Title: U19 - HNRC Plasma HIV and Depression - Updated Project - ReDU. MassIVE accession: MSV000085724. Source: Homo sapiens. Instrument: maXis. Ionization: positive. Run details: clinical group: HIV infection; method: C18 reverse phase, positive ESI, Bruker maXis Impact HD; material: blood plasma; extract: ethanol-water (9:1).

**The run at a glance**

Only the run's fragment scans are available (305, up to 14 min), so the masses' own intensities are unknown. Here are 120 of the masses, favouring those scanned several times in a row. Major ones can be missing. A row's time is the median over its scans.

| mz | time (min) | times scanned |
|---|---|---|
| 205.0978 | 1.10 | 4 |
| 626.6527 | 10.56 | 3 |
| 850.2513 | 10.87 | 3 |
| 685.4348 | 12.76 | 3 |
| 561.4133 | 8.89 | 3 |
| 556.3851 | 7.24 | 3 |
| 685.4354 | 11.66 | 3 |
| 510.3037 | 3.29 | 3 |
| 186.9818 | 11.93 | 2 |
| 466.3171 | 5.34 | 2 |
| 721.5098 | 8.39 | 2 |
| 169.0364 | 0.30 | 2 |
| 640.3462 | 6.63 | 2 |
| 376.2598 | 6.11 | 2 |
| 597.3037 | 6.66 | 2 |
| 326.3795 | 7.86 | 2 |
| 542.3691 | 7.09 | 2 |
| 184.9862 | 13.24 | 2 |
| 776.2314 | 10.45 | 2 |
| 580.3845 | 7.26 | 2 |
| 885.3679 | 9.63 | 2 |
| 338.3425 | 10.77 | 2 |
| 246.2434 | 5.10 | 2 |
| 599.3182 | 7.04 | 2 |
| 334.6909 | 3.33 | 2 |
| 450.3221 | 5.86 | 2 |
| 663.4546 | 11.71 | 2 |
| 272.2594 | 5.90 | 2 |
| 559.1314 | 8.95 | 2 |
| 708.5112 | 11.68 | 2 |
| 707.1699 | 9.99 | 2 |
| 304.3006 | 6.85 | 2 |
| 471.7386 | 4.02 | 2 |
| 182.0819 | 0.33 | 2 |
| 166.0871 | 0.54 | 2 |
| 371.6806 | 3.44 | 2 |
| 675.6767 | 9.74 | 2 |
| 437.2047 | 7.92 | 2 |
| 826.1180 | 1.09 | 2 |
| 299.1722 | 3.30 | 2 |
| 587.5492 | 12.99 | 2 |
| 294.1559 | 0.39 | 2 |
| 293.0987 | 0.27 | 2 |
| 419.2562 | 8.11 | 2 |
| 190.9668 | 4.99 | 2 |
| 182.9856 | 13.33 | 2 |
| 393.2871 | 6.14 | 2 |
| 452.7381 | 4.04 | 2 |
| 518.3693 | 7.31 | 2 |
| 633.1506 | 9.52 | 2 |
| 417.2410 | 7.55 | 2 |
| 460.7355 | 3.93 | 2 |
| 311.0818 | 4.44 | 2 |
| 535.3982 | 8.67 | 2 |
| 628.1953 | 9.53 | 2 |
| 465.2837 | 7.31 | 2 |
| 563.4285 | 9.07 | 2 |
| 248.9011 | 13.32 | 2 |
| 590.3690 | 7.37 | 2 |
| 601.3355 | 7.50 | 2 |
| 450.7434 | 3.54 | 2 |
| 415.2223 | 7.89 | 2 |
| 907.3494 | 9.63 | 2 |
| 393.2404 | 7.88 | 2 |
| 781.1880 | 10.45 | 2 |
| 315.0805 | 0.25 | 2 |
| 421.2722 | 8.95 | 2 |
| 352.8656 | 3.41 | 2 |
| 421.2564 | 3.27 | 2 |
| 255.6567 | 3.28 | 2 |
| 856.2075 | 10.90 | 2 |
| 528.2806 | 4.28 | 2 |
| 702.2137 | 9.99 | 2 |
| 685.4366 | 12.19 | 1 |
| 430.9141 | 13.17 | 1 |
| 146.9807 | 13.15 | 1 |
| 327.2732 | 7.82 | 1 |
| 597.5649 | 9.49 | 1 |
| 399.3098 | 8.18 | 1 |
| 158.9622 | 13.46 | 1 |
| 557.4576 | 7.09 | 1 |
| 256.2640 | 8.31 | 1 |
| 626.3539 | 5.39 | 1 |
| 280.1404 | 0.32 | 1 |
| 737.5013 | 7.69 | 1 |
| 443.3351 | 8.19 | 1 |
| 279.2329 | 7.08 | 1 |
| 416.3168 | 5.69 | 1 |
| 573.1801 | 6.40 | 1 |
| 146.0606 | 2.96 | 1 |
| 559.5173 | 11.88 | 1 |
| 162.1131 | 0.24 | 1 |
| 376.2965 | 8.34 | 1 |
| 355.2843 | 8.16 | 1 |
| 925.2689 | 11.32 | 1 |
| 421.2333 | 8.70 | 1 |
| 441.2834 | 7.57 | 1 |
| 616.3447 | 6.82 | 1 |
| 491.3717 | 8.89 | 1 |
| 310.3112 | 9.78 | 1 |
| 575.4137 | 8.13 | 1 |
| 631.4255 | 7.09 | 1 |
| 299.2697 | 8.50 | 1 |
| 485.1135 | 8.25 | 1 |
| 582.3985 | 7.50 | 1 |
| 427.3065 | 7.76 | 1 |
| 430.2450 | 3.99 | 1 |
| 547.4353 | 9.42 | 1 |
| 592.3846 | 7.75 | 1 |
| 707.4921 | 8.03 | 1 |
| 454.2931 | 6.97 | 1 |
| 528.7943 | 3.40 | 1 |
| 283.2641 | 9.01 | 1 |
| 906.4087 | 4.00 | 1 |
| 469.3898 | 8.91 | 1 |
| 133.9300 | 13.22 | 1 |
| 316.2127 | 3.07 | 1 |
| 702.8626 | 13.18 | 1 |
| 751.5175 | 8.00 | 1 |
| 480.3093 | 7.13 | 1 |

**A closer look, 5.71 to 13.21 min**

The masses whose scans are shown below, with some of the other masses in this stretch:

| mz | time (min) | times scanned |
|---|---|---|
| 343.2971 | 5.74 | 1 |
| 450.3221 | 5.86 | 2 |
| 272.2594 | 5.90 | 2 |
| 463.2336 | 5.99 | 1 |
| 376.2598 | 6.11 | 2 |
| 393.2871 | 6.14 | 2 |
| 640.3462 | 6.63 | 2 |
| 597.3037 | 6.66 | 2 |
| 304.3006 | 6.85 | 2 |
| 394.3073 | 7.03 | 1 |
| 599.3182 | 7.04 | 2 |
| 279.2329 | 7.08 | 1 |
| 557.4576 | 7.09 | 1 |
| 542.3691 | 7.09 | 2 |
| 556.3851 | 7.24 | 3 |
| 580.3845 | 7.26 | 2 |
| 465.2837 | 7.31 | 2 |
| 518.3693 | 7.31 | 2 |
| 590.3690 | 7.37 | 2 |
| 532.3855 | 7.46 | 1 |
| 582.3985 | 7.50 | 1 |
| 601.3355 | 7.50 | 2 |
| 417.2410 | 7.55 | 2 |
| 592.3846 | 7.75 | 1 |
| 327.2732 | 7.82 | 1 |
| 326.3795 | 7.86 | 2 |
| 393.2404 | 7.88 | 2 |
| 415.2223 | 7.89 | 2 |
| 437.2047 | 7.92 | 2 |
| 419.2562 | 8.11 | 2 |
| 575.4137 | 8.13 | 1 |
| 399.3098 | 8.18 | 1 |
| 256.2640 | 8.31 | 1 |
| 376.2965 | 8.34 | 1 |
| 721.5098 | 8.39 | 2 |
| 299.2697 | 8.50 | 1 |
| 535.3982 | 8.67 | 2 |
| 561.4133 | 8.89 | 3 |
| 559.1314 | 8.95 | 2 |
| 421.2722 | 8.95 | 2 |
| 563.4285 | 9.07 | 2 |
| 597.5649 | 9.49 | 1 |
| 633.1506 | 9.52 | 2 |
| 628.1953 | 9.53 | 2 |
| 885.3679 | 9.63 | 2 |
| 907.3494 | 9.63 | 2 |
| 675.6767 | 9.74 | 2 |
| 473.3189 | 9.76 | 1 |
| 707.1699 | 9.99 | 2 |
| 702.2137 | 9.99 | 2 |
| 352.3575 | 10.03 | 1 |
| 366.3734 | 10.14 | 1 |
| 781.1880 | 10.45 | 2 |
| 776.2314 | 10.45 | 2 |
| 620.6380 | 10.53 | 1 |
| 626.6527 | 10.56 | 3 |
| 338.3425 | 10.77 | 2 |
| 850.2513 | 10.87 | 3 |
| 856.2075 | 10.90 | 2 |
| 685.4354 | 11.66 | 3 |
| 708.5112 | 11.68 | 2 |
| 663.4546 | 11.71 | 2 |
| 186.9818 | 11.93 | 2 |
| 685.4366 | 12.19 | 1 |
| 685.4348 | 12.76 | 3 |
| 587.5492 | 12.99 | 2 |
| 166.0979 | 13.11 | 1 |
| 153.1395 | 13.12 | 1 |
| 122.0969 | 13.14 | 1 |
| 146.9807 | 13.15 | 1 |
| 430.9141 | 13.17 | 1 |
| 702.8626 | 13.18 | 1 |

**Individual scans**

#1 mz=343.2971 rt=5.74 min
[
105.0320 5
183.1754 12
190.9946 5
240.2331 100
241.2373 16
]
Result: Composition C19H39N2O3+; not identified further. Class: Carboxylic acids and derivatives.
Peak formulas, by exact mass:
- 240.2331 C15H30NO+
- 183.1754 C12H23O+

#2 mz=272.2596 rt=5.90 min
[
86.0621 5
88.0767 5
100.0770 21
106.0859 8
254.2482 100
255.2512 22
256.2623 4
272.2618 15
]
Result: C16H34NO2+; most likely C16H33NO2 as [M+H]+. No structure assigned.
Peak formulas, by exact mass:
- 272.2618 C16H34NO2+ (precursor)
- 254.2482 C16H32NO+
- 106.0859 C4H12NO2+
- 100.0770 C5H10NO+
- 88.0767 C4H10NO+
Candidates for C16H33NO2 [M+H]+, with the chance of each:
- CCCCCCCCCCCCN1CCOC(O)C1 (in silico), p=11%
- something else, p=89%

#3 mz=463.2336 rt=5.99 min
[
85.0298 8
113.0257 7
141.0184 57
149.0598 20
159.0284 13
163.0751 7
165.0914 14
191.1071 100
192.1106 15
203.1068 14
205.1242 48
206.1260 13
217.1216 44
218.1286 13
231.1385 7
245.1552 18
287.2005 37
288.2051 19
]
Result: Composition C25H35O8+; not identified further.
Peak formulas, by exact mass:
- 287.2005 C19H27O2+
- 245.1552 C16H21O2+
- 231.1385 C15H19O2+
- 205.1242 C13H17O2+
- 203.1068 C13H15O2+
- 191.1071 C12H15O2+
- 165.0914 C10H13O2+
- 163.0751 C10H11O2+
- 159.0284 C6H7O5+
- 149.0598 C9H9O2+
- 141.0184 C6H5O4+
- 85.0298 C4H5O2+

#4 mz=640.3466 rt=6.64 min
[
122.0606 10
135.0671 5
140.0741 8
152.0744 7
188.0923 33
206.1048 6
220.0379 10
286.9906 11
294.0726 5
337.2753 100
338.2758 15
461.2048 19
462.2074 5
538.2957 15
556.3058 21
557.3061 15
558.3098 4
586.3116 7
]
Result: C29H55NO12P+; most likely C29H54NO12P as [M+H]+. No structure assigned. Class: Glycerophospholipids.
Peak formulas, by exact mass:
- 556.3058 C28H47NO8P+
- 538.2957 C28H45NO7P+
- 337.2753 C21H37O3+
- 220.0379 C7H11NO5P+
- 206.1048 C8H16NO5+
- 188.0923 C8H14NO4+
- 135.0671 C5H11O4+
- 122.0606 C7H8NO+
Candidates for C29H54NO12P [M+H]+, with the chance of each:
- CCCCCC=CCC=CCCCCCCCC(=O)OCC(O)COP(=O)(O)OCCNCC1(O)OCC(O)C(O)C1O, p=44%
- CCCCCC=CCC=CCCCCCCCC(=O)OC(CO)COP(=O)(O)OCCNCC1(O)OCC(O)C(O)C1O, p=27%
- Hexosyl LPE 18:2, CCCCCC=CCC=CCCCCCCCC(=O)OC(CO)COP(=O)(O)OCCNC1OC(CO)C(O)C(O)C1O, p=6%
- something else, p=23%

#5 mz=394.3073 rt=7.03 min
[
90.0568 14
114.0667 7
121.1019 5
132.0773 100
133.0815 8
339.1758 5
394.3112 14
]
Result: C22H40N3O3+; most likely C22H39N3O3 as [M+H]+. No structure assigned.
Peak formulas, by exact mass:
- 394.3112 C22H40N3O3+ (precursor)
- 132.0773 C4H10N3O2+
- 121.1019 C9H13+
- 114.0667 C4H8N3O+
- 90.0568 C3H8NO2+

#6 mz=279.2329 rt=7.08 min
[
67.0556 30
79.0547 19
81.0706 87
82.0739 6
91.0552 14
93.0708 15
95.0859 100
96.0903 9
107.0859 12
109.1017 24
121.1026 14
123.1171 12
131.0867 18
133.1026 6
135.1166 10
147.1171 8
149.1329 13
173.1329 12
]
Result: C18H30O2, seen as [M+H]+: FA 18:3.
Peak formulas, by exact mass:
- 149.1329 C11H17+
- 147.1171 C11H15+
- 135.1166 C10H15+
- 133.1026 C10H13+
- 131.0867 C10H11+
- 123.1171 C9H15+
- 121.1026 C9H13+
- 109.1017 C8H13+
- 107.0859 C8H11+
- 95.0859 C7H11+
- 93.0708 C7H9+
- 91.0552 C7H7+
- 81.0706 C6H9+
- 79.0547 C6H7+
- 67.0556 C5H7+

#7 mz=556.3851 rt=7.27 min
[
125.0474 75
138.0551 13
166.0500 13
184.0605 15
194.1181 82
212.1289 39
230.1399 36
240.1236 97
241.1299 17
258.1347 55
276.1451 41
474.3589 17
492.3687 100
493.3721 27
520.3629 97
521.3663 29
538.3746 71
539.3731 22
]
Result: C30H54NO8+; most likely C30H53NO8 as [M+H]+. No structure assigned.
Peak formulas, by exact mass:
- 538.3746 C30H52NO7+
- 520.3629 C30H50NO6+
- 492.3687 C29H50NO5+
- 474.3589 C29H48NO4+
- 276.1451 C12H22NO6+
- 258.1347 C12H20NO5+
- 240.1236 C12H18NO4+
- 230.1399 C11H20NO4+
- 212.1289 C11H18NO3+
- 194.1181 C11H16NO2+
- 184.0605 C8H10NO4+
- 166.0500 C8H8NO3+
- 138.0551 C7H8NO2+

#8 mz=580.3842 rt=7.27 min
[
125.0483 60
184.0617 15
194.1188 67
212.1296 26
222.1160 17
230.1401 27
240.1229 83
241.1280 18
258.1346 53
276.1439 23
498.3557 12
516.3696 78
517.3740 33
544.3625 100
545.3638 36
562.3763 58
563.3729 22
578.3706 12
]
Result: Best ion formula, uncertain: C32H54NO8+.
Peak formulas, by exact mass:
- 562.3763 C32H52NO7+
- 544.3625 C32H50NO6+
- 516.3696 C31H50NO5+
- 276.1439 C12H22NO6+
- 258.1346 C12H20NO5+
- 240.1229 C12H18NO4+
- 230.1401 C11H20NO4+
- 212.1296 C11H18NO3+
- 194.1188 C11H16NO2+
- 184.0617 C8H10NO4+

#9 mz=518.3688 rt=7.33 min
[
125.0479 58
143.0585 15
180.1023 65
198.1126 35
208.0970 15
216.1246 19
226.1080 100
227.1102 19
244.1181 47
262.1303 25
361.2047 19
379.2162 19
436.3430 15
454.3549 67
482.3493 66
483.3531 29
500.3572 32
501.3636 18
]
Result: C27H52NO8+; most likely C27H51NO8 as [M+H]+. No structure assigned.
Peak formulas, by exact mass:
- 500.3572 C27H50NO7+
- 482.3493 C27H48NO6+
- 454.3549 C26H48NO5+
- 436.3430 C26H46NO4+
- 262.1303 C11H20NO6+
- 244.1181 C11H18NO5+
- 226.1080 C11H16NO4+
- 216.1246 C10H18NO4+
- 208.0970 C11H14NO3+
- 198.1126 C10H16NO3+
- 180.1023 C10H14NO2+
Candidates for C27H51NO8 [M+H]+, with the chance of each:
- CCCCCCCCCCCCCCCC(=O)OC(CO)C(O)C(O)C(=O)CNC(C(=O)O)C(C)C (in silico), p=7%
- CCCCCCCCCCCCCCCC(=O)OCC1OC(O)(CNC(C(=O)O)C(C)C)C(O)C1O (in silico), p=4%
- something else, p=89%

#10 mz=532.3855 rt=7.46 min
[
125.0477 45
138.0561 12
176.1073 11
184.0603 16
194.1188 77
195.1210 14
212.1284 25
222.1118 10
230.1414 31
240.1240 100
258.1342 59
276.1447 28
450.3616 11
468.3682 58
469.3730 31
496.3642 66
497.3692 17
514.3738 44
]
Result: C28H54NO8+; most likely C28H53NO8 as [M+H]+. No structure assigned.
Peak formulas, by exact mass:
- 514.3738 C28H52NO7+
- 496.3642 C28H50NO6+
- 468.3682 C27H50NO5+
- 450.3616 C27H48NO4+
- 276.1447 C12H22NO6+
- 258.1342 C12H20NO5+
- 240.1240 C12H18NO4+
- 230.1414 C11H20NO4+
- 212.1284 C11H18NO3+
- 194.1188 C11H16NO2+
- 184.0603 C8H10NO4+
- 176.1073 C11H14NO+
- 138.0561 C7H8NO2+

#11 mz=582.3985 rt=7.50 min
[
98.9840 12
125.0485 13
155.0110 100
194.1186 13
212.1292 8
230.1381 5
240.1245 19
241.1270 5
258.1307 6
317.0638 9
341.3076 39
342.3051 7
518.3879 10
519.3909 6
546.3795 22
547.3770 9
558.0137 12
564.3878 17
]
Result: Losses from the precursor: H2O to 564.3878, 2 H2O to 546.3795.

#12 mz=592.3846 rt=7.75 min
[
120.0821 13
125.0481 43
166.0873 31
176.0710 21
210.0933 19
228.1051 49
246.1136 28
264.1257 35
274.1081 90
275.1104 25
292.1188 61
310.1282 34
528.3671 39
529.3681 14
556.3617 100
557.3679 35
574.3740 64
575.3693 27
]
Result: C33H54NO8+; most likely C33H53NO8 as [M+H]+. No structure assigned.
Peak formulas, by exact mass:
- 574.3740 C33H52NO7+
- 556.3617 C33H50NO6+
- 310.1282 C15H20NO6+
- 292.1188 C15H18NO5+
- 274.1081 C15H16NO4+
- 264.1257 C14H18NO4+
- 246.1136 C14H16NO3+
- 228.1051 C14H14NO2+
- 210.0933 C14H12NO+
- 176.0710 C10H10NO2+
- 166.0873 C9H12NO2+
- 120.0821 C8H10N+

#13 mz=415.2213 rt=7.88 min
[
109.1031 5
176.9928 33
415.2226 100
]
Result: Likely CPA(16:0/0:0), CCCCCCCCCCCCCCCC(=O)OCC1COP(=O)(O)O1 or a close isomer (C19H37O6P, [M+Na]+). Class: Glycerophospholipids.
Peak formulas, by exact mass:
- 415.2226 C19H37NaO6P+ (precursor)
- 176.9928 C3H7NaO5P+
- 109.1031 C8H13+

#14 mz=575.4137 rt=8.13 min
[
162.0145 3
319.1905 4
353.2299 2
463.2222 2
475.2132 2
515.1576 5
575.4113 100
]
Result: Composition C29H60NaO9+; not identified further. Another ion of the same compound would help confirm this.

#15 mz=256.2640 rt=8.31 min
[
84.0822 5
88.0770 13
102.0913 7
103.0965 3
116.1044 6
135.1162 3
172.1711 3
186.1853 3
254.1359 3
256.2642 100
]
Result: C16H34NO+; most likely C16H33NO as [M+H]+. No structure assigned. Class: Fatty Acyls.
Peak formulas, by exact mass:
- 256.2642 C16H34NO+ (precursor)
- 186.1853 C11H24NO+
- 172.1711 C10H22NO+
- 135.1162 C10H15+
- 102.0913 C5H12NO+
- 88.0770 C4H10NO+
- 84.0822 C5H10N+
Candidates for C16H33NO [M+H]+, with the chance of each:
- Palmitamide, CCCCCCCCCCCCCCCC(N)=O, p=10%
- N-methylpentadecanamide, CCCCCCCCCCCCCCC(=O)NC, p=6%
- something else, p=84%

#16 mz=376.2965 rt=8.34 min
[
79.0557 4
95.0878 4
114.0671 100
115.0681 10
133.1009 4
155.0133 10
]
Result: Ranked ion formulas (unconfirmed): C22H38N3O2+ 0.62. The first would be C22H37N3O2 as [M+H]+. If C22H38N3O2+: fragment formulas: 133.1009 C10H13+, 114.0671 C4H8N3O+, 79.0557 C6H7+.

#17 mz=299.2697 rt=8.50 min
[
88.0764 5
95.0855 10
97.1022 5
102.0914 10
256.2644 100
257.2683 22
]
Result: C17H35N2O2+; most likely C17H34N2O2 as [M+H]+. No structure assigned.
Peak formulas, by exact mass:
- 256.2644 C16H34NO+
- 102.0914 C5H12NO+
- 97.1022 C7H13+
- 95.0855 C7H11+
- 88.0764 C4H10NO+
Candidates for C17H34N2O2 [M+H]+, with the chance of each:
- N-carbamoylhexadecanamide, CCCCCCCCCCCCCCCC(=O)NC(N)=O, p=46%
- something else, p=54%

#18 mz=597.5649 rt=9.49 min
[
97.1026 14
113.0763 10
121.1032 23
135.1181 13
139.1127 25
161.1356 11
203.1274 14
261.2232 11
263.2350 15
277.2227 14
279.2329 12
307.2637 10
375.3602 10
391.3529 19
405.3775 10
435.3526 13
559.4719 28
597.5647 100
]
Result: Small ions: 135.1181 C10H15+, 121.1032 C9H13+, 97.1026 C7H13+.

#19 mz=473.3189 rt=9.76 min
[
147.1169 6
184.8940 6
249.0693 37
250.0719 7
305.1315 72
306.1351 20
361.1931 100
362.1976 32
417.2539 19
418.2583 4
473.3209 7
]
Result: C29H46O3P+; most likely C29H45O3P as [M+H]+. No structure assigned. Class: Benzene and substituted derivatives.
Peak formulas, by exact mass:
- 473.3209 C29H46O3P+ (precursor)
- 361.1931 C21H30O3P+
- 305.1315 C17H22O3P+
- 147.1169 C11H15+
Candidates for C29H45O3P [M+H]+, with the chance of each:
- CC(C)(C)c1ccc(OP(C)(=O)Oc2ccc(C(C)(C)C)cc2C(C)(C)C)c(C(C)(C)C)c1, p=25%
- bis(2,4-ditert-butylphenyl) methyl phosphite, COP(Oc1ccc(C(C)(C)C)cc1C(C)(C)C)Oc1ccc(C(C)(C)C)cc1C(C)(C)C, p=14%
- Cc1cc(C(C)(C)C)c(OP(O)Oc2ccc(C(C)(C)C)cc2C(C)(C)C)c(C(C)(C)C)c1, p=11%
- something else, p=50%

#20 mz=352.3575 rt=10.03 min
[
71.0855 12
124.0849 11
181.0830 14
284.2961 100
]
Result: Composition C23H46NO+; not identified further.
Peak formulas, by exact mass:
- 284.2961 C18H38NO+
- 71.0855 C5H11+
Candidates for C23H45NO [M+H]+, with the chance of each:
- N-cyclopentyloctadecanamide, CCCCCCCCCCCCCCCCCC(=O)NC1CCCC1, p=12%
- something else, p=88%

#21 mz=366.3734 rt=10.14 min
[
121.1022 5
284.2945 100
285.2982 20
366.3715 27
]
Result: C24H48NO+; most likely C24H47NO as [M+H]+. No structure assigned.
Peak formulas, by exact mass:
- 366.3715 C24H48NO+ (precursor)
- 284.2945 C18H38NO+
- 121.1022 C9H13+
Candidates for C24H47NO [M+H]+, with the chance of each:
- N-cyclohexyloctadecanamide, CCCCCCCCCCCCCCCCCC(=O)NC1CCCCC1, p=49%
- something else, p=51%

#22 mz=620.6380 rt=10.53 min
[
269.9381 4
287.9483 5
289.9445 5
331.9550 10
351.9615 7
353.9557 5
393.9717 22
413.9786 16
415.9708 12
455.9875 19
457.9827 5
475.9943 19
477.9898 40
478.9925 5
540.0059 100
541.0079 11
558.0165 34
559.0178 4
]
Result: Reads as inorganic or metal-containing ion.

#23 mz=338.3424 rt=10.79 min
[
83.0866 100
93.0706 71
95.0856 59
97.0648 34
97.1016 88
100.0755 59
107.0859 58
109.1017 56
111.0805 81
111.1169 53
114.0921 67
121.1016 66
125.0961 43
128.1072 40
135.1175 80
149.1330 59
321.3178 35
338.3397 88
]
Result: FA 22:1 amide, C22H43NO, [M+H]+ (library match). Class: fatty acid amide.
Peak formulas, by exact mass:
- 338.3397 C22H44NO+ (precursor)
- 321.3178 C22H41O+
- 149.1330 C11H17+
- 135.1175 C10H15+
- 128.1072 C7H14NO+
- 125.0961 C8H13O+
- 121.1016 C9H13+
- 114.0921 C6H12NO+
- 111.1169 C8H15+
- 111.0805 C7H11O+
- 109.1017 C8H13+
- 107.0859 C8H11+
- 100.0755 C5H10NO+
- 97.1016 C7H13+
- 97.0648 C6H9O+
- 95.0856 C7H11+
- 93.0706 C7H9+
- 83.0866 C6H11+

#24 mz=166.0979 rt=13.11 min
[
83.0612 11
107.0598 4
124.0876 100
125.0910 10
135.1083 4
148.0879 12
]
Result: C8H12N3O+; most likely C8H11N3O as [M+H]+. No structure assigned.
Peak formulas, by exact mass:
- 148.0879 C8H10N3+
- 124.0876 C6H10N3+
- 107.0598 C6H7N2+
- 83.0612 C4H7N2+
Candidates for C8H11N3O [M+H]+, with the chance of each:
- N-(4,6-dimethylpyrimidin-2-yl)acetamide, CC(=O)Nc1nc(C)cc(C)n1, p=5%
- N-(2,5-dimethylpyrimidin-4-yl)acetamide, CC(=O)Nc1nc(C)ncc1C (in silico), p=5%
- something else, p=90%

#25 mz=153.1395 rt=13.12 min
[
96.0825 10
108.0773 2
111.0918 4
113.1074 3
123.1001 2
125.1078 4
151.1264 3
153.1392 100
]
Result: Composition C9H17N2+; not identified further. Class: Azepanes.
Peak formulas, by exact mass:
- 153.1392 C9H17N2+ (precursor)
- 125.1078 C7H13N2+
- 113.1074 C6H13N2+
- 111.0918 C6H11N2+
- 96.0825 C6H10N+

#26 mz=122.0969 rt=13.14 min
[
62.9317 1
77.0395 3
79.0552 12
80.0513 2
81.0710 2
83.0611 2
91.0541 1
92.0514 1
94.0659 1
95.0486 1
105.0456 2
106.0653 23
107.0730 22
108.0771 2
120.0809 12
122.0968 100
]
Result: C8H12N+; most likely C8H11N as [M+H]+. No structure assigned.
Peak formulas, by exact mass:
- 122.0968 C8H12N+ (precursor)
- 106.0653 C7H8N+
- 94.0659 C6H8N+
- 91.0541 C7H7+
- 81.0710 C6H9+
- 80.0513 C5H6N+
- 79.0552 C6H7+
- 77.0395 C6H5+
Candidates for C8H11N [M+H]+, with the chance of each:
- 2,4,6-Trimethylpyridine, Cc1cc(C)nc(C)c1, p=21%
- 3,5-Xylidine, Cc1cc(C)cc(N)c1, p=4%
- 2,3-Xylidine, Cc1cccc(N)c1C, p=3%
- 2,4-Dimethylaniline, Cc1ccc(N)c(C)c1, p=3%
- something else, p=69%

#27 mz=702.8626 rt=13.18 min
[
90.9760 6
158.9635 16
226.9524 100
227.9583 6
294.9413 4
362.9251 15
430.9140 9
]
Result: Reads as salt cluster ion.

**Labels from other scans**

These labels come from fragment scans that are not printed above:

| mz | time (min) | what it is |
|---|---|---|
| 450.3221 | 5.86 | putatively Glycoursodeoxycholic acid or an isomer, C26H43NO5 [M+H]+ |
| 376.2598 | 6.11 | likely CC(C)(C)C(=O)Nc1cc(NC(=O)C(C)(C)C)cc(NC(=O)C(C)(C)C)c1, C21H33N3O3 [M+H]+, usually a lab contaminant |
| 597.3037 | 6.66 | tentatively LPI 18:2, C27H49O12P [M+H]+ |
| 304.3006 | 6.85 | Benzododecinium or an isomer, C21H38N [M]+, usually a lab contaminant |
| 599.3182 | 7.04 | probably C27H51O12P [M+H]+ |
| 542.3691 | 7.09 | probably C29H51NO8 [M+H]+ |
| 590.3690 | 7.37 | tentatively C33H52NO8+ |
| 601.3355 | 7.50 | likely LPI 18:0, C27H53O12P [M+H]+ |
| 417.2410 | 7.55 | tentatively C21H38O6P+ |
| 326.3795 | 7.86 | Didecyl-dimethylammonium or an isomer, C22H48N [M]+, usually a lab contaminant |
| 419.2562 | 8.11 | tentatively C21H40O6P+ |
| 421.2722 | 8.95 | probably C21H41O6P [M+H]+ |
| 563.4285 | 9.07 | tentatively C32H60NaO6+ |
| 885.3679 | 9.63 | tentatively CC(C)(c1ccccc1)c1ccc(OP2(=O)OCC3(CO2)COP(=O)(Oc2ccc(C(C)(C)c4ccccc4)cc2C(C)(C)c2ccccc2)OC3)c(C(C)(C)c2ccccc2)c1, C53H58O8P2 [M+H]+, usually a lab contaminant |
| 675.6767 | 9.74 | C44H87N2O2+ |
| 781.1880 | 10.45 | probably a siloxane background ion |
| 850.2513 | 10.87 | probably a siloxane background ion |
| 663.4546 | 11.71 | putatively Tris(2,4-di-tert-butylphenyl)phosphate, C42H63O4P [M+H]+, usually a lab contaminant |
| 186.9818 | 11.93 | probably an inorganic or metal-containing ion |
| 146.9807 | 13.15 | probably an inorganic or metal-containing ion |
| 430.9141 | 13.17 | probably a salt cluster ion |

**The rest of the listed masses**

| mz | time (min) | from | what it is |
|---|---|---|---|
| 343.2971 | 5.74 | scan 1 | C19H39N2O3+ |
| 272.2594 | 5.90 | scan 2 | probably C16H33NO2 [M+H]+ |
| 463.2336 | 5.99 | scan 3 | C25H35O8+ |
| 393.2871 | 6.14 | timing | probably [M+NH4]+ of the molecule that gives 376.2598 (C21H33N3O3), usually a lab contaminant |
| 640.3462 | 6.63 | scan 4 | probably C29H54NO12P [M+H]+ |
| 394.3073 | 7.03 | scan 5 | probably C22H39N3O3 [M+H]+ |
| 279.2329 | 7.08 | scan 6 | putatively FA 18:3, C18H30O2 [M+H]+ |
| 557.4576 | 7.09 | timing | probably [2M+H]+ of the molecule that gives 279.2329 (putatively FA 18:3) |
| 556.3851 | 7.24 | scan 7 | probably C30H53NO8 [M+H]+ |
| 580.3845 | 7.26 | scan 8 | tentatively C32H54NO8+ |
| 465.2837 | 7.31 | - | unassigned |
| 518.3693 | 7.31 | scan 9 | probably C27H51NO8 [M+H]+ |
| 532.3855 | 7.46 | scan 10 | probably C28H53NO8 [M+H]+ |
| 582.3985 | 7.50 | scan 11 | unassigned |
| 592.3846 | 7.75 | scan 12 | probably C33H53NO8 [M+H]+ |
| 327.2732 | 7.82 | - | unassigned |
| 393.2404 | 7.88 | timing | probably [M+H]+ of the molecule that gives 415.2223 (likely CPA(16:0/0:0) or an isomer) |
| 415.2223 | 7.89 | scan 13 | likely CPA(16:0/0:0) or an isomer, C19H37O6P [M+Na]+ |
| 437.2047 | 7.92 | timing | probably [M+2Na-H]+ of the molecule that gives 415.2223 (likely CPA(16:0/0:0) or an isomer) |
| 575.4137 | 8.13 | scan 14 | probably C29H60NaO9+ |
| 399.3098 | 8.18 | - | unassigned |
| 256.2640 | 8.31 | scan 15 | probably C16H33NO [M+H]+ |
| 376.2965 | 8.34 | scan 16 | unassigned |
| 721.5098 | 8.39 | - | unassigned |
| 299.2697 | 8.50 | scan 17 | probably C17H34N2O2 [M+H]+ |
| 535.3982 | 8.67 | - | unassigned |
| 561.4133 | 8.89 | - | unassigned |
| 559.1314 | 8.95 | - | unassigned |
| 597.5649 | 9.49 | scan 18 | unassigned |
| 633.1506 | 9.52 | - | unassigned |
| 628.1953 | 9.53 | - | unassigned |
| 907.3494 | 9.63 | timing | probably [M+Na]+ of the molecule that gives 885.3679 (C53H58O8P2), usually a lab contaminant |
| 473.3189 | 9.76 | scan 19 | probably C29H45O3P [M+H]+ |
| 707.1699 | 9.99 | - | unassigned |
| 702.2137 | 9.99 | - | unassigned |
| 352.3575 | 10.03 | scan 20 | C23H46NO+ |
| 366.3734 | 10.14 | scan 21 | probably C24H47NO [M+H]+ |
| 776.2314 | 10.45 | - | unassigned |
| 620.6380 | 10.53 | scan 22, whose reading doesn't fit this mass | unassigned |
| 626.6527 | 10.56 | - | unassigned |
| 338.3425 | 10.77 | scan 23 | putatively FA 22:1 amide, C22H43NO [M+H]+, usually a lab contaminant |
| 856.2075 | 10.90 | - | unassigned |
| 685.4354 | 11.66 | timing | probably [M+Na]+ of the molecule that gives 663.4546 (putatively Tris(2,4-di-tert-butylphenyl)phosphate), usually a lab contaminant |
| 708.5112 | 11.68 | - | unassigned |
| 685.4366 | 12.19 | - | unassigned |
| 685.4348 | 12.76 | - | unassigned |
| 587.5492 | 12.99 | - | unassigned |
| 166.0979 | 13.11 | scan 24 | probably C8H11N3O [M+H]+ |
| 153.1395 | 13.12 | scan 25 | C9H17N2+ |
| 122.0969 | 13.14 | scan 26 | probably C8H11N [M+H]+ |
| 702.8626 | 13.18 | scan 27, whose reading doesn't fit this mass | unassigned |

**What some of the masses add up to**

- At 6.11 min, 2 masses probably come from one molecule, likely CC(C)(C)C(=O)Nc1cc(NC(=O)C(C)(C)C)cc(NC(=O)C(C)(C)C)c1 (C21H33N3O3), usually a lab contaminant: 376.2598 [M+H]+ and 393.2871 [M+NH4]+.
- At 7.08 min, 2 masses probably come from one molecule, putatively FA 18:3 (C18H30O2): 279.2329 [M+H]+ and 557.4576 [2M+H]+.
- At 7.89 min, 3 masses probably come from one molecule, likely CPA(16:0/0:0) or an isomer (C19H37O6P): 415.2223 [M+Na]+, 393.2404 [M+H]+ and 437.2047 [M+2Na-H]+.
- At 9.63 min, 2 masses probably come from one molecule, tentatively CC(C)(c1ccccc1)c1ccc(OP2(=O)OCC3(CO2)COP(=O)(Oc2ccc(C(C)(C)c4ccccc4)cc2C(C)(C)c2ccccc2)OC3)c(C(C)(C)c2ccccc2)c1 (C53H58O8P2), usually a lab contaminant: 885.3679 [M+H]+ and 907.3494 [M+Na]+.
- At 11.71 min, 2 masses probably come from one molecule, putatively Tris(2,4-di-tert-butylphenyl)phosphate (C42H63O4P), usually a lab contaminant: 663.4546 [M+H]+ and 685.4354 [M+Na]+.